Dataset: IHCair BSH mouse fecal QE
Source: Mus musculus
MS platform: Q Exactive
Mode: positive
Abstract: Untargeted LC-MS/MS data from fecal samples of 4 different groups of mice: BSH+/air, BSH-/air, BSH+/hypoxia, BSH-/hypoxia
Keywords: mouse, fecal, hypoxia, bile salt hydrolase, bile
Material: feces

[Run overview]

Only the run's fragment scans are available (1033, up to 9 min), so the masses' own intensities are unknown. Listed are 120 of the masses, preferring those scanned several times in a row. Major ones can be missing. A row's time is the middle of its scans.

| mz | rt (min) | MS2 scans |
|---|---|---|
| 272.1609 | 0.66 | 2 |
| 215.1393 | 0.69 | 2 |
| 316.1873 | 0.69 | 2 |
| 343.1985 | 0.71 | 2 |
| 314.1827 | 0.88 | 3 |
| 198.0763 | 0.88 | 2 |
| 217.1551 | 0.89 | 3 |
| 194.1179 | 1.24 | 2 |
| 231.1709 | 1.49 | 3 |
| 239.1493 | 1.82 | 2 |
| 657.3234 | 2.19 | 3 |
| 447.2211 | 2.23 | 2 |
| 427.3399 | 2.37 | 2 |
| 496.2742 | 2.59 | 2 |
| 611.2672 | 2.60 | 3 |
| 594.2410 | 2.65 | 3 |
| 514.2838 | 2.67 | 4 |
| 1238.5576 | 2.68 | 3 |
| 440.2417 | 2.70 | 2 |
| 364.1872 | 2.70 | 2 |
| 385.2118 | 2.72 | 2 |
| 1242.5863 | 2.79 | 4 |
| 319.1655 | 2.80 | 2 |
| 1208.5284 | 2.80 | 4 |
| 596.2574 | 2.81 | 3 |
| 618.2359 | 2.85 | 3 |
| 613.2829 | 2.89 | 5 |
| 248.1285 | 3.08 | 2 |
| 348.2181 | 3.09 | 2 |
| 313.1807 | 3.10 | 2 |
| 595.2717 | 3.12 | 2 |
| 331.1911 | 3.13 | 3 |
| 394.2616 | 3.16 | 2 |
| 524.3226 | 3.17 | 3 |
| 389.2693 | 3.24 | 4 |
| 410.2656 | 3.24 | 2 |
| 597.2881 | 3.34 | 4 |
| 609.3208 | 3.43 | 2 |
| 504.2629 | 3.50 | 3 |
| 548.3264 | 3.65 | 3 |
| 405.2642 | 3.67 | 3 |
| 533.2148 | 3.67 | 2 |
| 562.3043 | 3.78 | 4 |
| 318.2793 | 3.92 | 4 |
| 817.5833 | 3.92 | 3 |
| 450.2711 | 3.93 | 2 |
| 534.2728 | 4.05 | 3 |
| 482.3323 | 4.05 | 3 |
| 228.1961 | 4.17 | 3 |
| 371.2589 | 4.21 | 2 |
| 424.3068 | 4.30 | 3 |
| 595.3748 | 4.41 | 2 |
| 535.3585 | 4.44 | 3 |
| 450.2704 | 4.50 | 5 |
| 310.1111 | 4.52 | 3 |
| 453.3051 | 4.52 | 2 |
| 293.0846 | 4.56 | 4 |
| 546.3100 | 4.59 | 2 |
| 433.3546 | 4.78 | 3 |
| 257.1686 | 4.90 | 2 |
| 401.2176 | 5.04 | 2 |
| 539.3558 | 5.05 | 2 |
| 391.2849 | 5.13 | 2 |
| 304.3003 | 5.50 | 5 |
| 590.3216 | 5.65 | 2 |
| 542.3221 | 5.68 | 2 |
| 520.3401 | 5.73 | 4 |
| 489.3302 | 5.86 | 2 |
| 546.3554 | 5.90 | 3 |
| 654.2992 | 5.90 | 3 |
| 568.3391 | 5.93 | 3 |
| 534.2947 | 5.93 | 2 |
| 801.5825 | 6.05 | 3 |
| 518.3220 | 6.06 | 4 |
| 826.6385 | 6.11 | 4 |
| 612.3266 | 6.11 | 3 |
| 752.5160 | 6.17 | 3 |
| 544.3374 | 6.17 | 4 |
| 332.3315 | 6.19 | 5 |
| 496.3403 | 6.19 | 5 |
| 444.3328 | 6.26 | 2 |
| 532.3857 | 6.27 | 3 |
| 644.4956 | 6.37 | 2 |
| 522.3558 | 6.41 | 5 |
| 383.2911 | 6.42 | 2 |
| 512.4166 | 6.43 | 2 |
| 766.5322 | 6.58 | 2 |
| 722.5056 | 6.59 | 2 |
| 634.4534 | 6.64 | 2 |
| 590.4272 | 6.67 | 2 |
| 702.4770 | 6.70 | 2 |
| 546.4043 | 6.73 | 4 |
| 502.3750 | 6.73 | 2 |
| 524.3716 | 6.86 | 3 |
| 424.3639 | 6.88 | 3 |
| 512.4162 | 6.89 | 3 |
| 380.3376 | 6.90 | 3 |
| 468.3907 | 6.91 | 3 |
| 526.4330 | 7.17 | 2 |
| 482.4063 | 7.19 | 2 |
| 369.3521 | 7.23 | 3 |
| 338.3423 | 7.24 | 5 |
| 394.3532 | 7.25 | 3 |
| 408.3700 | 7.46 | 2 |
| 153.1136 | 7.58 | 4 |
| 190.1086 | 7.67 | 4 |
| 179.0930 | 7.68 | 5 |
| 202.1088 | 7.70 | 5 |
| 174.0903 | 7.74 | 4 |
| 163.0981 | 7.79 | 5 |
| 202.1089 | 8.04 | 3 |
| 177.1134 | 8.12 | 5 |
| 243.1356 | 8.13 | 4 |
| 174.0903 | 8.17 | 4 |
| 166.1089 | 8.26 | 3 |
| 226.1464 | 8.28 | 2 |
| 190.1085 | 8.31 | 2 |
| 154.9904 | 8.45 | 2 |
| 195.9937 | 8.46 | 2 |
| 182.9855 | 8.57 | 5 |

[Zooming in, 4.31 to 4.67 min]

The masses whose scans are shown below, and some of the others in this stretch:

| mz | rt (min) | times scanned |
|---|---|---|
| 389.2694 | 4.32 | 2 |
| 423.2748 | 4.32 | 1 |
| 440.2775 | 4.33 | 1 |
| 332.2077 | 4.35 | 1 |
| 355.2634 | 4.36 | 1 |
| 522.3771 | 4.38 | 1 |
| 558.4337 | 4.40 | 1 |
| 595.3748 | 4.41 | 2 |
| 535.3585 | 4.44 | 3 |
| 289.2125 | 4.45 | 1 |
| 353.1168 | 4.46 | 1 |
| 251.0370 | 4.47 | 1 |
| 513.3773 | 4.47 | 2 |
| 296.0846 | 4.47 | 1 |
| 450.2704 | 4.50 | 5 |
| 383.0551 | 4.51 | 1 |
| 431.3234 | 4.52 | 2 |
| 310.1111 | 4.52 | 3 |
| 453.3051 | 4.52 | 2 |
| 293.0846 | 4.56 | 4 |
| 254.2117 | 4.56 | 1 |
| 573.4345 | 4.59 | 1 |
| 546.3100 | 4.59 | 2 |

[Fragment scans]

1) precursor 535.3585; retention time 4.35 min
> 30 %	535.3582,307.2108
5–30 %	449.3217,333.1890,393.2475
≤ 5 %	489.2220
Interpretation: C25H48N6NaO5+; most likely C25H48N6O5 as [M+Na]+. No structure assigned. (p = 0.74).
Peaks: 535.3582 C25H48N6NaO5+ precursor; 449.3217 C21H42N6NaO3+; 393.2475 C18H34N4NaO4+; 307.2108 C14H28N4NaO2+
Chance of each structure for C25H48N6O5 [M+Na]+: CC(C)OC(=O)NCCCCCCNC(=O)NCCCCCCNC(=O)NCCCCCCN=C=O (in silico) (0.14); something else (0.86)

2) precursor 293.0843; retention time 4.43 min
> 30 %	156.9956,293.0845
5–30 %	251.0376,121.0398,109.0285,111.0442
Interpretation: C15H16O4S, seen as [M+H]+; assigned to 4-((4-Isopropoxyphenyl)sulfonyl)phenol, CC(C)Oc1ccc(S(=O)(=O)c2ccc(O)cc2)cc1. (p = 0.91). Likely class: Benzene and substituted derivatives.
Peaks: 293.0845 C15H17O4S+ precursor; 251.0376 C12H11O4S+; 156.9956 C6H5O3S+; 111.0442 C6H7O2+; 109.0285 C6H5O2+
Chance of each structure for C15H16O4S [M+H]+: 4-((4-Isopropoxyphenyl)sulfonyl)phenol, CC(C)Oc1ccc(S(=O)(=O)c2ccc(O)cc2)cc1 (0.91); something else (0.09)

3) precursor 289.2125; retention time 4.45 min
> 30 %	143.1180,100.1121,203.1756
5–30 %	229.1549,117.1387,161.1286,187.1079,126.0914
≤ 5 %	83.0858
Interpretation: C14H29N2O4+; most likely C14H28N2O4 as [M+H]+. No structure assigned. (p = 0.99).
Peaks: 229.1549 C11H21N2O3+; 203.1756 C10H23N2O2+; 187.1079 C8H15N2O3+; 161.1286 C7H17N2O2+; 143.1180 C7H15N2O+; 126.0914 C7H12NO+; 117.1387 C6H17N2+; 100.1121 C6H14N+; 83.0858 C6H11+
Chance of each structure for C14H28N2O4 [M+H]+: CC(C)OC(=O)NCCCCCCNC(=O)OC(C)C (0.19); something else (0.81)

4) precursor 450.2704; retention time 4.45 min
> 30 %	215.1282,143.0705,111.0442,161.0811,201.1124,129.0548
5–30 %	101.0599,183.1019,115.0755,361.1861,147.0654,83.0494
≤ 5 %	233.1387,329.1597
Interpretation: C21H40NO9+; most likely C21H36O9 as [M+NH4]+. No structure assigned. (p = 0.98).
Peaks: 361.1861 C17H29O8+; 233.1387 C11H21O5+; 215.1282 C11H19O4+; 201.1124 C10H17O4+; 183.1019 C10H15O3+; 161.0811 C7H13O4+; 147.0654 C6H11O4+; 143.0705 C7H11O3+; 129.0548 C6H9O3+; 115.0755 C6H11O2+; 111.0442 C6H7O2+; 101.0599 C5H9O2+; 83.0494 C5H7O+

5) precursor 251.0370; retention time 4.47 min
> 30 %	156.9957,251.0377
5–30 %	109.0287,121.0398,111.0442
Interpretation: C12H10O4S, seen as [M+H]+. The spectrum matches Bisphenol S, O=S(=O)(c1ccc(O)cc1)c1ccc(O)cc1 (MSI level 2).
Peaks: 251.0377 C12H11O4S+ precursor; 156.9957 C6H5O3S+; 111.0442 C6H7O2+; 109.0287 C6H5O2+

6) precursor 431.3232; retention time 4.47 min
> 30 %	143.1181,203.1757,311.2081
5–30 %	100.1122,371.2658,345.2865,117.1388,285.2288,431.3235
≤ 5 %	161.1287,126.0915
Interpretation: C21H43N4O5+; most likely C21H42N4O5 as [M+H]+. No structure assigned. (p = 0.99).
Peaks: 431.3235 C21H43N4O5+ precursor; 371.2658 C18H35N4O4+; 345.2865 C17H37N4O3+; 285.2288 C14H29N4O2+; 203.1757 C10H23N2O2+; 161.1287 C7H17N2O2+; 143.1181 C7H15N2O+; 126.0915 C7H12NO+; 117.1388 C6H17N2+; 100.1122 C6H14N+

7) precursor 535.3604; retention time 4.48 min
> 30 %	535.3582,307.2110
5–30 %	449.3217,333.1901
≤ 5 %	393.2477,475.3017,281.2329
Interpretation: C25H48N6NaO5+; most likely C25H48N6O5 as [M+Na]+. No structure assigned. (p = 0.74).
Peaks: 535.3582 C25H48N6NaO5+ precursor; 475.3017 C22H40N6NaO4+; 449.3217 C21H42N6NaO3+; 393.2477 C18H34N4NaO4+; 333.1901 C15H26N4NaO3+; 307.2110 C14H28N4NaO2+
Chance of each structure for C25H48N6O5 [M+Na]+: CC(C)OC(=O)NCCCCCCNC(=O)NCCCCCCNC(=O)NCCCCCCN=C=O (in silico) (0.14); something else (0.86)

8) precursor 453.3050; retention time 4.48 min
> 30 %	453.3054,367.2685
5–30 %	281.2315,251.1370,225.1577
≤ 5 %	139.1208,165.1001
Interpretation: Elutes with scan 6, and together they fit one molecule, C21H42N4O5, as [M+H]+ there and [M+Na]+ here. That would make the ion C21H42N4NaO5+.
Peaks: 453.3054 C21H42N4NaO5+ precursor; 367.2685 C17H36N4NaO3+; 281.2315 C13H30N4NaO+; 251.1370 C11H20N2NaO3+; 225.1577 C10H22N2NaO2+; 165.1001 C7H14N2NaO+; 139.1208 C6H16N2Na+

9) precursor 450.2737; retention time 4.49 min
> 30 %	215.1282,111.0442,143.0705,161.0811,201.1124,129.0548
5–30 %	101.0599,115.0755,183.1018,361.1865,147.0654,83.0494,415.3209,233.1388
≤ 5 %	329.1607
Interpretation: Low-mass fragments fit 161.0811 C7H13O4+, 143.0705 C7H11O3+, 129.0548 C6H9O3+, 115.0755 C6H11O2+, 111.0442 C6H7O2+, 101.0599 C5H9O2+, 83.0494 C5H7O+.

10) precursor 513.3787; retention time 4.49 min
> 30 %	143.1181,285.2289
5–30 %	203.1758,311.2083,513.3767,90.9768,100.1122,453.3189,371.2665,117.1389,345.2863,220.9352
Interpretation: Elutes with scan 1, and together they fit one molecule, C25H48N6O5, as [M+Na]+ there and [M+H]+ here. So this ion is probably C25H49N6O5+.
Peaks: 513.3767 C25H49N6O5+ precursor; 453.3189 C22H41N6O4+; 371.2665 C18H35N4O4+; 345.2863 C17H37N4O3+; 311.2083 C15H27N4O3+; 285.2289 C14H29N4O2+; 203.1758 C10H23N2O2+; 143.1181 C7H15N2O+; 117.1389 C6H17N2+; 100.1122 C6H14N+

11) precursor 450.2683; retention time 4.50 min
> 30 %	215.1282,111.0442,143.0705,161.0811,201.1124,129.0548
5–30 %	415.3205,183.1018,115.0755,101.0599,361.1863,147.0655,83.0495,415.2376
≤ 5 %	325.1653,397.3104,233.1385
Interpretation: C21H40NO9+; most likely C21H36O9 as [M+NH4]+. No structure assigned. (p = 0.97).
Peaks: 361.1863 C17H29O8+; 233.1385 C11H21O5+; 215.1282 C11H19O4+; 201.1124 C10H17O4+; 183.1018 C10H15O3+; 161.0811 C7H13O4+; 147.0655 C6H11O4+; 143.0705 C7H11O3+; 129.0548 C6H9O3+; 115.0755 C6H11O2+; 111.0442 C6H7O2+; 101.0599 C5H9O2+; 83.0495 C5H7O+

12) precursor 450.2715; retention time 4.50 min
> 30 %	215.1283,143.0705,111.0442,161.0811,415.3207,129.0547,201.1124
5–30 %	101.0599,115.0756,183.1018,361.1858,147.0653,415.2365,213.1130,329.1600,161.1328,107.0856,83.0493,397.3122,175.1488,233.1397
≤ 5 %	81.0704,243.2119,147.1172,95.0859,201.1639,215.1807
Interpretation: C21H40NO9+; most likely C21H36O9 as [M+NH4]+. No structure assigned. (p = 0.95).
Peaks: 361.1858 C17H29O8+; 243.2119 C18H27+; 215.1807 C16H23+; 215.1283 C11H19O4+; 213.1130 C11H17O4+; 201.1639 C15H21+; 201.1124 C10H17O4+; 183.1018 C10H15O3+; 175.1488 C13H19+; 161.1328 C12H17+; 161.0811 C7H13O4+; 147.1172 C11H15+; 147.0653 C6H11O4+; 143.0705 C7H11O3+; 129.0547 C6H9O3+; 115.0756 C6H11O2+; 111.0442 C6H7O2+; 107.0856 C8H11+; 101.0599 C5H9O2+; 95.0859 C7H11+; 83.0493 C5H7O+; 81.0704 C6H9+

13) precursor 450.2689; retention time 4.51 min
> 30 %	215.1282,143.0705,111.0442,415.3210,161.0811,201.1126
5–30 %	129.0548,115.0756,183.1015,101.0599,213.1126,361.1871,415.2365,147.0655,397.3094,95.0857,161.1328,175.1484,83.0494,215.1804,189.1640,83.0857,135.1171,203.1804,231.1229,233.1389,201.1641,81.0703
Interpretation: C21H40NO9+; most likely C21H36O9 as [M+NH4]+. No structure assigned. (p = 0.94).
Peaks: 361.1871 C17H29O8+; 233.1389 C11H21O5+; 231.1229 C11H19O5+; 215.1804 C16H23+; 215.1282 C11H19O4+; 213.1126 C11H17O4+; 203.1804 C15H23+; 201.1641 C15H21+; 201.1126 C10H17O4+; 189.1640 C14H21+; 183.1015 C10H15O3+; 175.1484 C13H19+; 161.1328 C12H17+; 161.0811 C7H13O4+; 147.0655 C6H11O4+; 143.0705 C7H11O3+; 135.1171 C10H15+; 129.0548 C6H9O3+; 115.0756 C6H11O2+; 111.0442 C6H7O2+; 101.0599 C5H9O2+; 95.0857 C7H11+; 83.0857 C6H11+; 83.0494 C5H7O+; 81.0703 C6H9+

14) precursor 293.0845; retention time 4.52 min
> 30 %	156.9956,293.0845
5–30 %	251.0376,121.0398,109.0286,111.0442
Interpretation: C15H16O4S, seen as [M+H]+; assigned to 4-((4-Isopropoxyphenyl)sulfonyl)phenol, CC(C)Oc1ccc(S(=O)(=O)c2ccc(O)cc2)cc1. (p = 0.91). Likely class: Benzene and substituted derivatives.
Peaks: 293.0845 C15H17O4S+ precursor; 251.0376 C12H11O4S+; 156.9956 C6H5O3S+; 111.0442 C6H7O2+; 109.0286 C6H5O2+
Chance of each structure for C15H16O4S [M+H]+: 4-((4-Isopropoxyphenyl)sulfonyl)phenol, CC(C)Oc1ccc(S(=O)(=O)c2ccc(O)cc2)cc1 (0.91); something else (0.09)

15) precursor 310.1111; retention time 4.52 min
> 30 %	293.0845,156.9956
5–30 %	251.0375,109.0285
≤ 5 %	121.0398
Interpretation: Appears at about the same time as scan 2, and together they fit one molecule, C15H16O4S, as [M+H]+ there and [M+NH4]+ here. [M+NH4]+ of C15H16O4S; best candidate, uncertain: 4-((4-Isopropoxyphenyl)sulfonyl)phenol, CC(C)Oc1ccc(S(=O)(=O)c2ccc(O)cc2)cc1. (p = 0.60).
Peaks: 293.0845 C15H17O4S+; 251.0375 C12H11O4S+; 156.9956 C6H5O3S+; 109.0285 C6H5O2+
Chance of each structure for C15H16O4S [M+NH4]+: 4-((4-Isopropoxyphenyl)sulfonyl)phenol, CC(C)Oc1ccc(S(=O)(=O)c2ccc(O)cc2)cc1 (0.60); something else (0.40)

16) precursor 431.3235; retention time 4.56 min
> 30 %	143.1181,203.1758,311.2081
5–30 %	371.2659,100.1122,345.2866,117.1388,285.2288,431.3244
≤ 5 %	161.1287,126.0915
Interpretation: C21H43N4O5+; most likely C21H42N4O5 as [M+H]+. No structure assigned. (p = 0.99).
Peaks: 431.3244 C21H43N4O5+ precursor; 371.2659 C18H35N4O4+; 345.2866 C17H37N4O3+; 285.2288 C14H29N4O2+; 203.1758 C10H23N2O2+; 161.1287 C7H17N2O2+; 143.1181 C7H15N2O+; 126.0915 C7H12NO+; 117.1388 C6H17N2+; 100.1122 C6H14N+

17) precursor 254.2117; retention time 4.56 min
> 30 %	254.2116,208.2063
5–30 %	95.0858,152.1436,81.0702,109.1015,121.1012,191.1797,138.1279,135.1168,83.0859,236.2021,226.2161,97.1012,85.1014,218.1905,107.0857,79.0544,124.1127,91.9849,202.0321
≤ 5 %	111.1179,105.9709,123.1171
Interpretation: Composition C15H28NO2+; not identified further. (p = 0.99).
Peaks: 254.2116 C15H28NO2+ precursor; 236.2021 C15H26NO+; 226.2161 C14H28NO+; 218.1905 C15H24N+; 208.2063 C14H26N+; 191.1797 C14H23+; 152.1436 C10H18N+; 138.1279 C9H16N+; 135.1168 C10H15+; 124.1127 C8H14N+; 123.1171 C9H15+; 121.1012 C9H13+; 111.1179 C8H15+; 109.1015 C8H13+; 107.0857 C8H11+; 97.1012 C7H13+; 95.0858 C7H11+; 85.1014 C6H13+; 83.0859 C6H11+; 81.0702 C6H9+; 79.0544 C6H7+

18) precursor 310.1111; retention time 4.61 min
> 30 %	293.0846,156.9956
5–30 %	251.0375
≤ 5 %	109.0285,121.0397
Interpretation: Elutes with scan 2, and together they fit one molecule, C15H16O4S, as [M+H]+ there and [M+NH4]+ here. [M+NH4]+ of C15H16O4S; best candidate, uncertain: 4-((4-Isopropoxyphenyl)sulfonyl)phenol, CC(C)Oc1ccc(S(=O)(=O)c2ccc(O)cc2)cc1. (p = 0.60).
Peaks: 293.0846 C15H17O4S+; 251.0375 C12H11O4S+; 156.9956 C6H5O3S+; 109.0285 C6H5O2+
Chance of each structure for C15H16O4S [M+NH4]+: 4-((4-Isopropoxyphenyl)sulfonyl)phenol, CC(C)Oc1ccc(S(=O)(=O)c2ccc(O)cc2)cc1 (0.60); something else (0.40)

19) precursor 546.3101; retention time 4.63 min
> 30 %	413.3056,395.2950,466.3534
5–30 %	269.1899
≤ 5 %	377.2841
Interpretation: Best ion formula, uncertain: C27H48NO8S+.

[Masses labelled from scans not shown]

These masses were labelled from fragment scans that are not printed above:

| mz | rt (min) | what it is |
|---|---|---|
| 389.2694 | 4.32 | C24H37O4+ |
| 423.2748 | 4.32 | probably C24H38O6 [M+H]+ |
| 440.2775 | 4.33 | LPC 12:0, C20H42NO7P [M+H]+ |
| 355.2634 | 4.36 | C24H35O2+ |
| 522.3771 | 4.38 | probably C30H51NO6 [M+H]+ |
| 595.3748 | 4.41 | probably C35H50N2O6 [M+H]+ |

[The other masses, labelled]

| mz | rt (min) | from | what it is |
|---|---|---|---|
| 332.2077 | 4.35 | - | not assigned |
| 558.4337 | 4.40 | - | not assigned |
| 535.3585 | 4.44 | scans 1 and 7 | probably C25H48N6O5 [M+Na]+ |
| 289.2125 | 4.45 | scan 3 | probably C14H28N2O4 [M+H]+ |
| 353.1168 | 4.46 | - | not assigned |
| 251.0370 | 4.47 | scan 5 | putatively Bisphenol S, C12H10O4S [M+H]+, usually a lab contaminant |
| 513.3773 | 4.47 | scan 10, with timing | probably [M+H]+ of the molecule that gives 535.3585 (C25H48N6O5) |
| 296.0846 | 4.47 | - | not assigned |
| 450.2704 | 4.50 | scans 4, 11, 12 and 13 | probably C21H36O9 [M+NH4]+ |
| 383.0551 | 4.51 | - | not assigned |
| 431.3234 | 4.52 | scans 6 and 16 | probably C21H42N4O5 [M+H]+ |
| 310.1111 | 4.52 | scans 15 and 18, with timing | probably [M+NH4]+ of the molecule that gives 293.0846 (4-((4-Isopropoxyphenyl)sulfonyl)phenol), usually a lab contaminant |
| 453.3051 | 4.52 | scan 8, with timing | probably [M+Na]+ of the molecule that gives 431.3234 (C21H42N4O5) |
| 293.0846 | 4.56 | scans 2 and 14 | 4-((4-Isopropoxyphenyl)sulfonyl)phenol, C15H16O4S [M+H]+, usually a lab contaminant |
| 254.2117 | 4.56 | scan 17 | C15H28NO2+ |
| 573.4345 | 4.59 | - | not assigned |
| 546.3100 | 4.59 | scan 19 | tentatively C27H48NO8S+ |

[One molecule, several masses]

- At 4.44 min, 2 masses probably come from one molecule, C25H48N6O5: 535.3585 [M+Na]+ and 513.3773 [M+H]+.
- At 4.52 min, 2 masses probably come from one molecule, C21H42N4O5: 431.3234 [M+H]+ and 453.3051 [M+Na]+.
- At 4.56 min, 2 masses probably come from one molecule, 4-((4-Isopropoxyphenyl)sulfonyl)phenol (C15H16O4S), usually a lab contaminant: 293.0846 [M+H]+ and 310.1111 [M+NH4]+.